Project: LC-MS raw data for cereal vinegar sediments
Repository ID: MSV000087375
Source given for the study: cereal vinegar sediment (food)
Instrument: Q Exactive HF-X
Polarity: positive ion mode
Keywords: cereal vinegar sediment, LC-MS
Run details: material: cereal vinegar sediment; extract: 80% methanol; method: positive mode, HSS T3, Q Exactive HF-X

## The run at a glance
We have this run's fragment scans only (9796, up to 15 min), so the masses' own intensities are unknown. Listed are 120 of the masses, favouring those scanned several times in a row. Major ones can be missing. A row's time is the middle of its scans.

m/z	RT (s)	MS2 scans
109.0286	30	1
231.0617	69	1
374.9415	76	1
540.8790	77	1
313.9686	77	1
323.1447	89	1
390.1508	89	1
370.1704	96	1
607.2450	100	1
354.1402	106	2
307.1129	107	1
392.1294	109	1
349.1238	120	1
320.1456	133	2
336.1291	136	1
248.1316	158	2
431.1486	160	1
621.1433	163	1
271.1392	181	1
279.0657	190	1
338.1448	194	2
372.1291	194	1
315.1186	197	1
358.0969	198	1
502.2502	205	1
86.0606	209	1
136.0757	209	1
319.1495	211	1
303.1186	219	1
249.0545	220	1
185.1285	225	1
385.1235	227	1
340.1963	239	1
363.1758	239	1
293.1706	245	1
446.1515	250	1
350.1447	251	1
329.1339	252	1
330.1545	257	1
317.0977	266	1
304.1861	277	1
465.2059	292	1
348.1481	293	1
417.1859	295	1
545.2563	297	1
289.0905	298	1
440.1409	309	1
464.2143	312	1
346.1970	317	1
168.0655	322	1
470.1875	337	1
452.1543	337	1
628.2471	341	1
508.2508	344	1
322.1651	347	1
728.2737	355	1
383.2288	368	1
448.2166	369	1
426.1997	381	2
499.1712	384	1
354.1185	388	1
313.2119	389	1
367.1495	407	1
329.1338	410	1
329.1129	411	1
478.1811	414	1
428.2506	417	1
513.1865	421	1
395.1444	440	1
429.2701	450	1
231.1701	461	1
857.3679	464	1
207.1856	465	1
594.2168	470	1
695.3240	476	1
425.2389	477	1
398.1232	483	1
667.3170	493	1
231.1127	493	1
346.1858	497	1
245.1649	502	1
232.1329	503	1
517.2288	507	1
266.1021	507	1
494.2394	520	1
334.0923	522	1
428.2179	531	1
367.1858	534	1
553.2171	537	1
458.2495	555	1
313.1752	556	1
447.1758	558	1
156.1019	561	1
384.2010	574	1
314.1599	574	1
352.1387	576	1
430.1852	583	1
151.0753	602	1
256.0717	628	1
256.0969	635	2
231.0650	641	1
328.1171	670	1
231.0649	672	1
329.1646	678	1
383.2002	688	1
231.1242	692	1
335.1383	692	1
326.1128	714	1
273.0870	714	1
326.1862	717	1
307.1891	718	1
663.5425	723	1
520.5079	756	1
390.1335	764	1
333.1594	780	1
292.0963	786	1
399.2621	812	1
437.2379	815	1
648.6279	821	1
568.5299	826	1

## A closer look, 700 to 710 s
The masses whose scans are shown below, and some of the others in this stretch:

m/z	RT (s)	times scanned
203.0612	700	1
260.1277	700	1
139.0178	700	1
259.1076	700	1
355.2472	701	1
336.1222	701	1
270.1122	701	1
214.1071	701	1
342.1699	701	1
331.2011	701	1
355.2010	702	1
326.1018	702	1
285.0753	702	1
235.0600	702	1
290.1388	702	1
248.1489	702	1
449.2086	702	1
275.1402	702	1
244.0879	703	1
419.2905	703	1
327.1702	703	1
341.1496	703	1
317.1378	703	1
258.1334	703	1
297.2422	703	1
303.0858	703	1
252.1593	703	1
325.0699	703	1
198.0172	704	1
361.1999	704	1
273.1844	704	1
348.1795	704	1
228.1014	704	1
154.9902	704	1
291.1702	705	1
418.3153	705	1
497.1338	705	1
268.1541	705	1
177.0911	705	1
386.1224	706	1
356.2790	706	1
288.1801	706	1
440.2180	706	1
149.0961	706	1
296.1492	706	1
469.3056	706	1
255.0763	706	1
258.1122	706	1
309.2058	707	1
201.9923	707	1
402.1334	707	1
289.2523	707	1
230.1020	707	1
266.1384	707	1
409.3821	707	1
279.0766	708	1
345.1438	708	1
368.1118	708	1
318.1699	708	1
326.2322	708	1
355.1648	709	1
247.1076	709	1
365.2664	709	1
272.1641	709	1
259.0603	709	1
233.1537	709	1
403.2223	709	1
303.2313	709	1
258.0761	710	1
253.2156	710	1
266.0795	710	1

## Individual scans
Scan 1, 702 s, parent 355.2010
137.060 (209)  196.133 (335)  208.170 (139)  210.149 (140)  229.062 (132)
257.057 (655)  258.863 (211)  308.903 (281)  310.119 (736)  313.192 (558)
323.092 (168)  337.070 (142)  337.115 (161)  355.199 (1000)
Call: Precursor loses C2H2O to 313.192.

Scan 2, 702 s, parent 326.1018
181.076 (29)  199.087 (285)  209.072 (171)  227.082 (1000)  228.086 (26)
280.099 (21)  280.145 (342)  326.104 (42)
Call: Ion formula probably C18H16NO5+. This ion alone may not settle the call. Some main peaks are unassigned, so the spectrum may be mixed.

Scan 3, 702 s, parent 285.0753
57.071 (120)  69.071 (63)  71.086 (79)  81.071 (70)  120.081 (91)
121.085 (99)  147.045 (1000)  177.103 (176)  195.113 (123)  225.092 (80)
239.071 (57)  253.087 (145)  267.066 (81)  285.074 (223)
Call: C16H13O5+; most likely C16H12O5 as [M+H]+. No structure assigned. (p = 0.78).
Assigned peaks: 147.045 C9H7O2+ | 239.071 C15H11O3+ | 267.066 C16H11O4+ | 285.074 precursor

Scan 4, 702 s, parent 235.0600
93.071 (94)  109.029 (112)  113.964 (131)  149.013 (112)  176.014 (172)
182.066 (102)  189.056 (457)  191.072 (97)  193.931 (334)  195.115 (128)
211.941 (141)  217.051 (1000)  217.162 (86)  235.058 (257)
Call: Composition C12H11O5+; not identified further. (p = 0.98).
Assigned peaks: 109.029 C6H5O2+ | 189.056 C11H9O3+ | 191.072 C11H11O3+ | 217.051 C12H9O4+

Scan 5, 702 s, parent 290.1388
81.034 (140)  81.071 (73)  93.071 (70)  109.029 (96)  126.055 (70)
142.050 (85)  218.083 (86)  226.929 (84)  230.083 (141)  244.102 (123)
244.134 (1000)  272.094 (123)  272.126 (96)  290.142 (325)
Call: Composition C16H20NO4+; not identified further. (p = 0.98).
Assigned peaks: 81.034 C5H5O+ | 81.071 C6H9+ | 93.071 C7H9+ | 109.029 C6H5O2+ | 126.055 C6H8NO2+ | 142.050 C6H8NO3+ | 218.083 C12H12NO3+ | 230.083 C13H12NO3+ | 244.134 C15H18NO2+ | 290.142 precursor

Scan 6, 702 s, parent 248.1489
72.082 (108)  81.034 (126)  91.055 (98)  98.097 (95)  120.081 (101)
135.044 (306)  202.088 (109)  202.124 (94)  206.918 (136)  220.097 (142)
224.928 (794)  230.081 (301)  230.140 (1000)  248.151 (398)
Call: Precursor loses H2O to 230.140. Fragments with one fitting formula: 120.081 C8H10N+, 98.097 C6H12N+, 91.055 C7H7+, 72.082 C4H10N+.

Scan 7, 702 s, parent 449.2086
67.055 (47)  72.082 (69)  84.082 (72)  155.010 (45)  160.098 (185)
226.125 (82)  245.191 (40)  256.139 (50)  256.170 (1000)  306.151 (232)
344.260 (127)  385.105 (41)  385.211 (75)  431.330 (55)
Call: Fragments with one fitting formula: 160.098 C7H14NO3+, 84.082 C5H10N+, 72.082 C4H10N+.

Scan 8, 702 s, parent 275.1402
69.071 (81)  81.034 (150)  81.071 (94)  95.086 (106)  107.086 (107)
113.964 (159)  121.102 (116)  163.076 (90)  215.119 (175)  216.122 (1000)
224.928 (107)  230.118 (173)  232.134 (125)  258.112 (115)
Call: Ion formula probably C15H19N2O3+. A better scan would help confirm this. Some main peaks are unassigned, so the spectrum may be mixed.

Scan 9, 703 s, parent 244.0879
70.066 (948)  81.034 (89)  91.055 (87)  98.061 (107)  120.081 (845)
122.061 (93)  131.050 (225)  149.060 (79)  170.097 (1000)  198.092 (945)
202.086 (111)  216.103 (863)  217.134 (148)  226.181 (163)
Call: Fragments with one fitting formula: 170.097 C12H12N+, 91.055 C7H7+.

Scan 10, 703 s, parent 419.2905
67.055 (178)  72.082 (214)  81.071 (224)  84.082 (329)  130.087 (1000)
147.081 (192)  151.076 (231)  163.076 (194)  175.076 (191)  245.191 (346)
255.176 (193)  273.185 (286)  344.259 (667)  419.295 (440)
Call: C24H39N2O4+; most likely C24H38N2O4 as [M+H]+. No structure assigned. (p = 0.85).
Assigned peaks: 67.055 C5H7+ | 72.082 C4H10N+ | 81.071 C6H9+ | 84.082 C5H10N+ | 130.087 C6H12NO2+ | 147.081 C10H11O+ | 151.076 C9H11O2+ | 163.076 C10H11O2+ | 175.076 C11H11O2+ | 245.191 C17H25O+ | 255.176 C18H23O+ | 273.185 C18H25O2+ | 344.259 C22H34NO2+ | 419.295 precursor

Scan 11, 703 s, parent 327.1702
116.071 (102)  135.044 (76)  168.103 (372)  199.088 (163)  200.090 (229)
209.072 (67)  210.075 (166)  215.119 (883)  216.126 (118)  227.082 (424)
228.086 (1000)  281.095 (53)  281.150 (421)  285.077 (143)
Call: Fragments with one fitting formula: 116.071 C5H10NO2+.

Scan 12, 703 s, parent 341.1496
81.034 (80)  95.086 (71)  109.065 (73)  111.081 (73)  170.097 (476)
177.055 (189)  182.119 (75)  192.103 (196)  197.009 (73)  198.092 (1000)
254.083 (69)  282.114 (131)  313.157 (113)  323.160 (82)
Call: Precursor loses CO to 313.157. Candidate ion formulas, none certain: C19H21N2O4+, score 0.69. If right, neutral C19H20N2O4, [M+H]+. Assuming C19H21N2O4+: assigned product ions: 313.157 C18H21N2O3+, 282.114 C17H16NO3+, 198.092 C13H12NO+, 192.103 C11H14NO2+, 182.119 C10H16NO2+, 177.055 C10H9O3+, 170.097 C12H12N+, 111.081 C7H11O+, 109.065 C7H9O+, 95.086 C7H11+, 81.034 C5H5O+.

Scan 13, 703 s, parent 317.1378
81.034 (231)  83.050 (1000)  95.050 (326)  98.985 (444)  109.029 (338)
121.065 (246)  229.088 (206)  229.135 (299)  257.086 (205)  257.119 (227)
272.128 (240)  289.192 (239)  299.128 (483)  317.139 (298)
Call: Ion formula probably C18H21O5+. (p = 0.82).
Assigned peaks: 81.034 C5H5O+ | 83.050 C5H7O+ | 95.050 C6H7O+ | 109.029 C6H5O2+ | 121.065 C8H9O+ | 229.088 C14H13O3+ | 257.119 C16H17O3+ | 317.139 precursor

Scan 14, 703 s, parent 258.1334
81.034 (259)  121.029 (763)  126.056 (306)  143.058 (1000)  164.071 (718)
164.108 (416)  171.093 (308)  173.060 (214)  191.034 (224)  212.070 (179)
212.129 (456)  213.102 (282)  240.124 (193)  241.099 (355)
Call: Ion formula probably C12H20NO5+. (p = 0.72).
Assigned peaks: 81.034 C5H5O+ | 121.029 C7H5O2+ | 126.056 C6H8NO2+ | 164.071 C9H10NO2+ | 164.108 C10H14NO+ | 173.060 C11H9O2+ | 212.129 C11H18NO3+ | 240.124 C12H18NO4+

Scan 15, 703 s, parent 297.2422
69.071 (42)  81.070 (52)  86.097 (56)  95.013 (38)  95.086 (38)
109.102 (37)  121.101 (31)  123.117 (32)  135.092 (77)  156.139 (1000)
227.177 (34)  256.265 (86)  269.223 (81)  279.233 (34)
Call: Ion formula probably C18H33O3+.

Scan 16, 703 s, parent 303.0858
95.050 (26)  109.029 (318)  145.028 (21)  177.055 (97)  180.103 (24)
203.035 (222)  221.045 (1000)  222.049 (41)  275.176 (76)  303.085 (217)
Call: C16H15O6+; most likely C16H14O6 as [M+H]+. No structure assigned. (p = 0.76).
Assigned peaks: 109.029 C6H5O2+ | 177.055 C10H9O3+ | 203.035 C11H7O4+ | 221.045 C11H9O5+ | 303.085 precursor

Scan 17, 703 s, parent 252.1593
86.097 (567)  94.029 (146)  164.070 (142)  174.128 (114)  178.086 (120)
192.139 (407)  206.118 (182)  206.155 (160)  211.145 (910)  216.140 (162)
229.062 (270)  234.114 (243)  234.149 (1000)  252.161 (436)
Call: C14H22NO3+; most likely C14H21NO3 as [M+H]+. No structure assigned. (p = 0.73).
Assigned peaks: 86.097 C5H12N+ | 94.029 C5H4NO+ | 164.070 C9H10NO2+ | 174.128 C12H16N+ | 178.086 C10H12NO2+ | 192.139 C12H18NO+ | 206.118 C12H16NO2+ | 206.155 C13H20NO+ | 216.140 C14H18NO+ | 234.149 C14H20NO2+ | 252.161 precursor

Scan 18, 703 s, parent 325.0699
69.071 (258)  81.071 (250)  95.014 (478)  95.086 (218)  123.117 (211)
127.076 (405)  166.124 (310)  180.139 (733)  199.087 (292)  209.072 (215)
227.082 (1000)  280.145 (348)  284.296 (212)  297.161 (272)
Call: Fragments with one fitting formula: 127.076 C7H11O2+, 123.117 C9H15+, 95.086 C7H11+, 95.014 C5H3O2+, 81.071 C6H9+, 69.071 C5H9+.

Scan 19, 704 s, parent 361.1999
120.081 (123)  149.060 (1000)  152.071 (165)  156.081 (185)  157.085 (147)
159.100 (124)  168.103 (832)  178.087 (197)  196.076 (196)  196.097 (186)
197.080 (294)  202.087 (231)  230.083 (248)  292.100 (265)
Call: Fragments with one fitting formula: 156.081 C11H10N+, 152.071 C8H10NO2+, 120.081 C8H10N+.

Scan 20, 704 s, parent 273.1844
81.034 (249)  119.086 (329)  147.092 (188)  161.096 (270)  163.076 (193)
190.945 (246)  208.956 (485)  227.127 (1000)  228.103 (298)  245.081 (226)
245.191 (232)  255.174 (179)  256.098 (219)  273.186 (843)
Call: Precursor loses H2O to 255.174, CO to 245.191. Fragments with one fitting formula: 119.086 C9H11+, 81.034 C5H5O+.

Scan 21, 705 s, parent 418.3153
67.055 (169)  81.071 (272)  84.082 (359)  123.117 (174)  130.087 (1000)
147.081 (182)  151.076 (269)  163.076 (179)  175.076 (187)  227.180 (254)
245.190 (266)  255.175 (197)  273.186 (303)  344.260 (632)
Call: Candidate ion formulas, none certain: C22H44NO6+, score 0.61. Assuming C22H44NO6+: assigned ions: 227.180 C17H23+, 175.076 C11H11O2+, 163.076 C10H11O2+, 151.076 C9H11O2+, 147.081 C10H11O+, 123.117 C9H15+, 81.071 C6H9+, 67.055 C5H7+.

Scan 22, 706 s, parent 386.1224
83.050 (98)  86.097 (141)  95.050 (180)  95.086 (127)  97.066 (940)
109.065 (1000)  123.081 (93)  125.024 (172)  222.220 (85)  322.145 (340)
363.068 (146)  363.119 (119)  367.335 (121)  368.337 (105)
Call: Fragments with one fitting formula: 125.024 C6H5O3+, 123.081 C8H11O+, 109.065 C7H9O+, 97.066 C6H9O+, 95.086 C7H11+, 95.050 C6H7O+, 86.097 C5H12N+, 83.050 C5H7O+. Candidate ion formulas, none certain: C20H20NO7+, score 0.28.

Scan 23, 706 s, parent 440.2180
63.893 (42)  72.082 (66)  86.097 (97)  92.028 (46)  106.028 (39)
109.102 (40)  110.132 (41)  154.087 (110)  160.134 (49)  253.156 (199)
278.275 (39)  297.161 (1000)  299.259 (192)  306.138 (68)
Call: Ion formula probably C24H35KNO4+. This ion alone may not settle the call.

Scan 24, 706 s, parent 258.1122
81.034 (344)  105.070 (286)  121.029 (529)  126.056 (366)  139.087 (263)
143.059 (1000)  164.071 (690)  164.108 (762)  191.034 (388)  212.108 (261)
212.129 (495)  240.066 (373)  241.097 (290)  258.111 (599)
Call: Ion formula probably C15H16NO3+. (p = 0.90).
Assigned peaks: 81.034 C5H5O+ | 105.070 C8H9+ | 121.029 C7H5O2+ | 126.056 C6H8NO2+ | 164.071 C9H10NO2+ | 212.108 C14H14NO+ | 258.111 precursor

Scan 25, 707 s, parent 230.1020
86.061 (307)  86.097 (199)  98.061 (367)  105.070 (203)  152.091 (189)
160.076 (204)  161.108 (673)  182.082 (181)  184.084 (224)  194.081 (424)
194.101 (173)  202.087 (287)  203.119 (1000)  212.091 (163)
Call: Composition C10H16NO5+; not identified further. A better scan would help confirm this.

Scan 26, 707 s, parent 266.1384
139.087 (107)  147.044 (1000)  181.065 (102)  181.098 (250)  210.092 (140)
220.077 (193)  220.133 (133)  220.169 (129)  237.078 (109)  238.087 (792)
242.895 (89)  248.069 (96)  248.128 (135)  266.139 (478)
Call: Composition C14H20NO4+; not identified further.

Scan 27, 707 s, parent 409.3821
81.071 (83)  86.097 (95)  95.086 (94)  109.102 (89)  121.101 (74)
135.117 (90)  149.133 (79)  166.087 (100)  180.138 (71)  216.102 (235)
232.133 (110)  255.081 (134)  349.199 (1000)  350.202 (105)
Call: Ion formula probably C30H49+. The call may need more than this one scan.

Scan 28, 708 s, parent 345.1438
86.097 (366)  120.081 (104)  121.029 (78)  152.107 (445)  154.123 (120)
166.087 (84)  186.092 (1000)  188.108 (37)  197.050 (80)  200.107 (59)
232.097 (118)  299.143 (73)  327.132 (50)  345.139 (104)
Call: Formula only (level 4): C18H20N2O5, [M+H]+.
Assigned peaks: 86.097 C5H12N+ | 120.081 C8H10N+ | 121.029 C7H5O2+ | 152.107 C9H14NO+ | 154.123 C9H16NO+ | 166.087 C9H12NO2+ | 186.092 C12H12NO+ | 200.107 C13H14NO+ | 232.097 C13H14NO3+

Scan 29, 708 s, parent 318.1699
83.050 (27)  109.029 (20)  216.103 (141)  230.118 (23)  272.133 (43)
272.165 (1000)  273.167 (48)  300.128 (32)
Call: Composition C18H24NO4+; not identified further. (p = 1.00).
Assigned peaks: 216.103 C13H14NO2+ | 272.165 C17H22NO2+

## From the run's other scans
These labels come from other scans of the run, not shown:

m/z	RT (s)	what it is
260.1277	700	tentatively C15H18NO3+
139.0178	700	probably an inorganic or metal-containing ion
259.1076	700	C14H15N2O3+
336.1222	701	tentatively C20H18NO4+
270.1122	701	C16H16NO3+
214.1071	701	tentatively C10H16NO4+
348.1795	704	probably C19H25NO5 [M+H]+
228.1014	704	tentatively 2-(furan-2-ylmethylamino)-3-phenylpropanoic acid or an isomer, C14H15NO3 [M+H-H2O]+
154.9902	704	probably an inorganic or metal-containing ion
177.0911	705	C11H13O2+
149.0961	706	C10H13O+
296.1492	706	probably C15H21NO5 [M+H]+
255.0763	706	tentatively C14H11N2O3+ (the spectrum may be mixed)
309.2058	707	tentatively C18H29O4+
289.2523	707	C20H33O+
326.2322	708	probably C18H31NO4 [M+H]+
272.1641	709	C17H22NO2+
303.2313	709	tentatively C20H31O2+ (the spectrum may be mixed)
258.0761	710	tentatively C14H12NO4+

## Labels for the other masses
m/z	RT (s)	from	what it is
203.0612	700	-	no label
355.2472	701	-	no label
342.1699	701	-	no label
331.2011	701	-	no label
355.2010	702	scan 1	no label
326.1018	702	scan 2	tentatively C18H16NO5+ (the spectrum may be mixed)
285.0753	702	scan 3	probably C16H12O5 [M+H]+
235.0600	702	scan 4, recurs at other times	C12H11O5+ (perhaps background, or a peak's tail)
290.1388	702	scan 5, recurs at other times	C16H20NO4+ (perhaps background, or a peak's tail)
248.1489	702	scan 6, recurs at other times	no label (perhaps background, or a peak's tail)
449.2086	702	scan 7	no label
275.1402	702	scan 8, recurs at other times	tentatively C15H19N2O3+ (the spectrum may be mixed) (perhaps background, or a peak's tail)
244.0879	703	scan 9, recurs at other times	no label (perhaps background, or a peak's tail)
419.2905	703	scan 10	probably C24H38N2O4 [M+H]+
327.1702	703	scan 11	no label
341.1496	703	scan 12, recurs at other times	no label (perhaps background, or a peak's tail)
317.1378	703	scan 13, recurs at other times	tentatively C18H21O5+ (perhaps background, or a peak's tail)
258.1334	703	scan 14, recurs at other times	tentatively C12H20NO5+ (perhaps background, or a peak's tail)
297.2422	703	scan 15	tentatively C18H33O3+
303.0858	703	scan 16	probably C16H14O6 [M+H]+
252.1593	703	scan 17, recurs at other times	probably C14H21NO3 [M+H]+ (perhaps background, or a peak's tail)
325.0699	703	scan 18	no label
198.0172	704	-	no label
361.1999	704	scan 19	no label
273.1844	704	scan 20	no label
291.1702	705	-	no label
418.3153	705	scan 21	no label
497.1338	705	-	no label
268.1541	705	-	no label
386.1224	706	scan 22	no label
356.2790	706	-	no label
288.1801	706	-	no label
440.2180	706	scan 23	tentatively C24H35KNO4+
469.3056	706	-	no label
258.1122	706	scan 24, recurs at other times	tentatively C15H16NO3+ (perhaps background, or a peak's tail)
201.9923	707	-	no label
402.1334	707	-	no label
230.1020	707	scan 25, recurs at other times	probably C10H16NO5+ (perhaps background, or a peak's tail)
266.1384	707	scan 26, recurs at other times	probably C14H20NO4+ (perhaps background, or a peak's tail)
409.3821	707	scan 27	tentatively C30H49+
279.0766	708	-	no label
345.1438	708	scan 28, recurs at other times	probably C18H20N2O5 [M+H]+ (perhaps background, or a peak's tail)
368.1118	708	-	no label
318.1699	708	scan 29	C18H24NO4+
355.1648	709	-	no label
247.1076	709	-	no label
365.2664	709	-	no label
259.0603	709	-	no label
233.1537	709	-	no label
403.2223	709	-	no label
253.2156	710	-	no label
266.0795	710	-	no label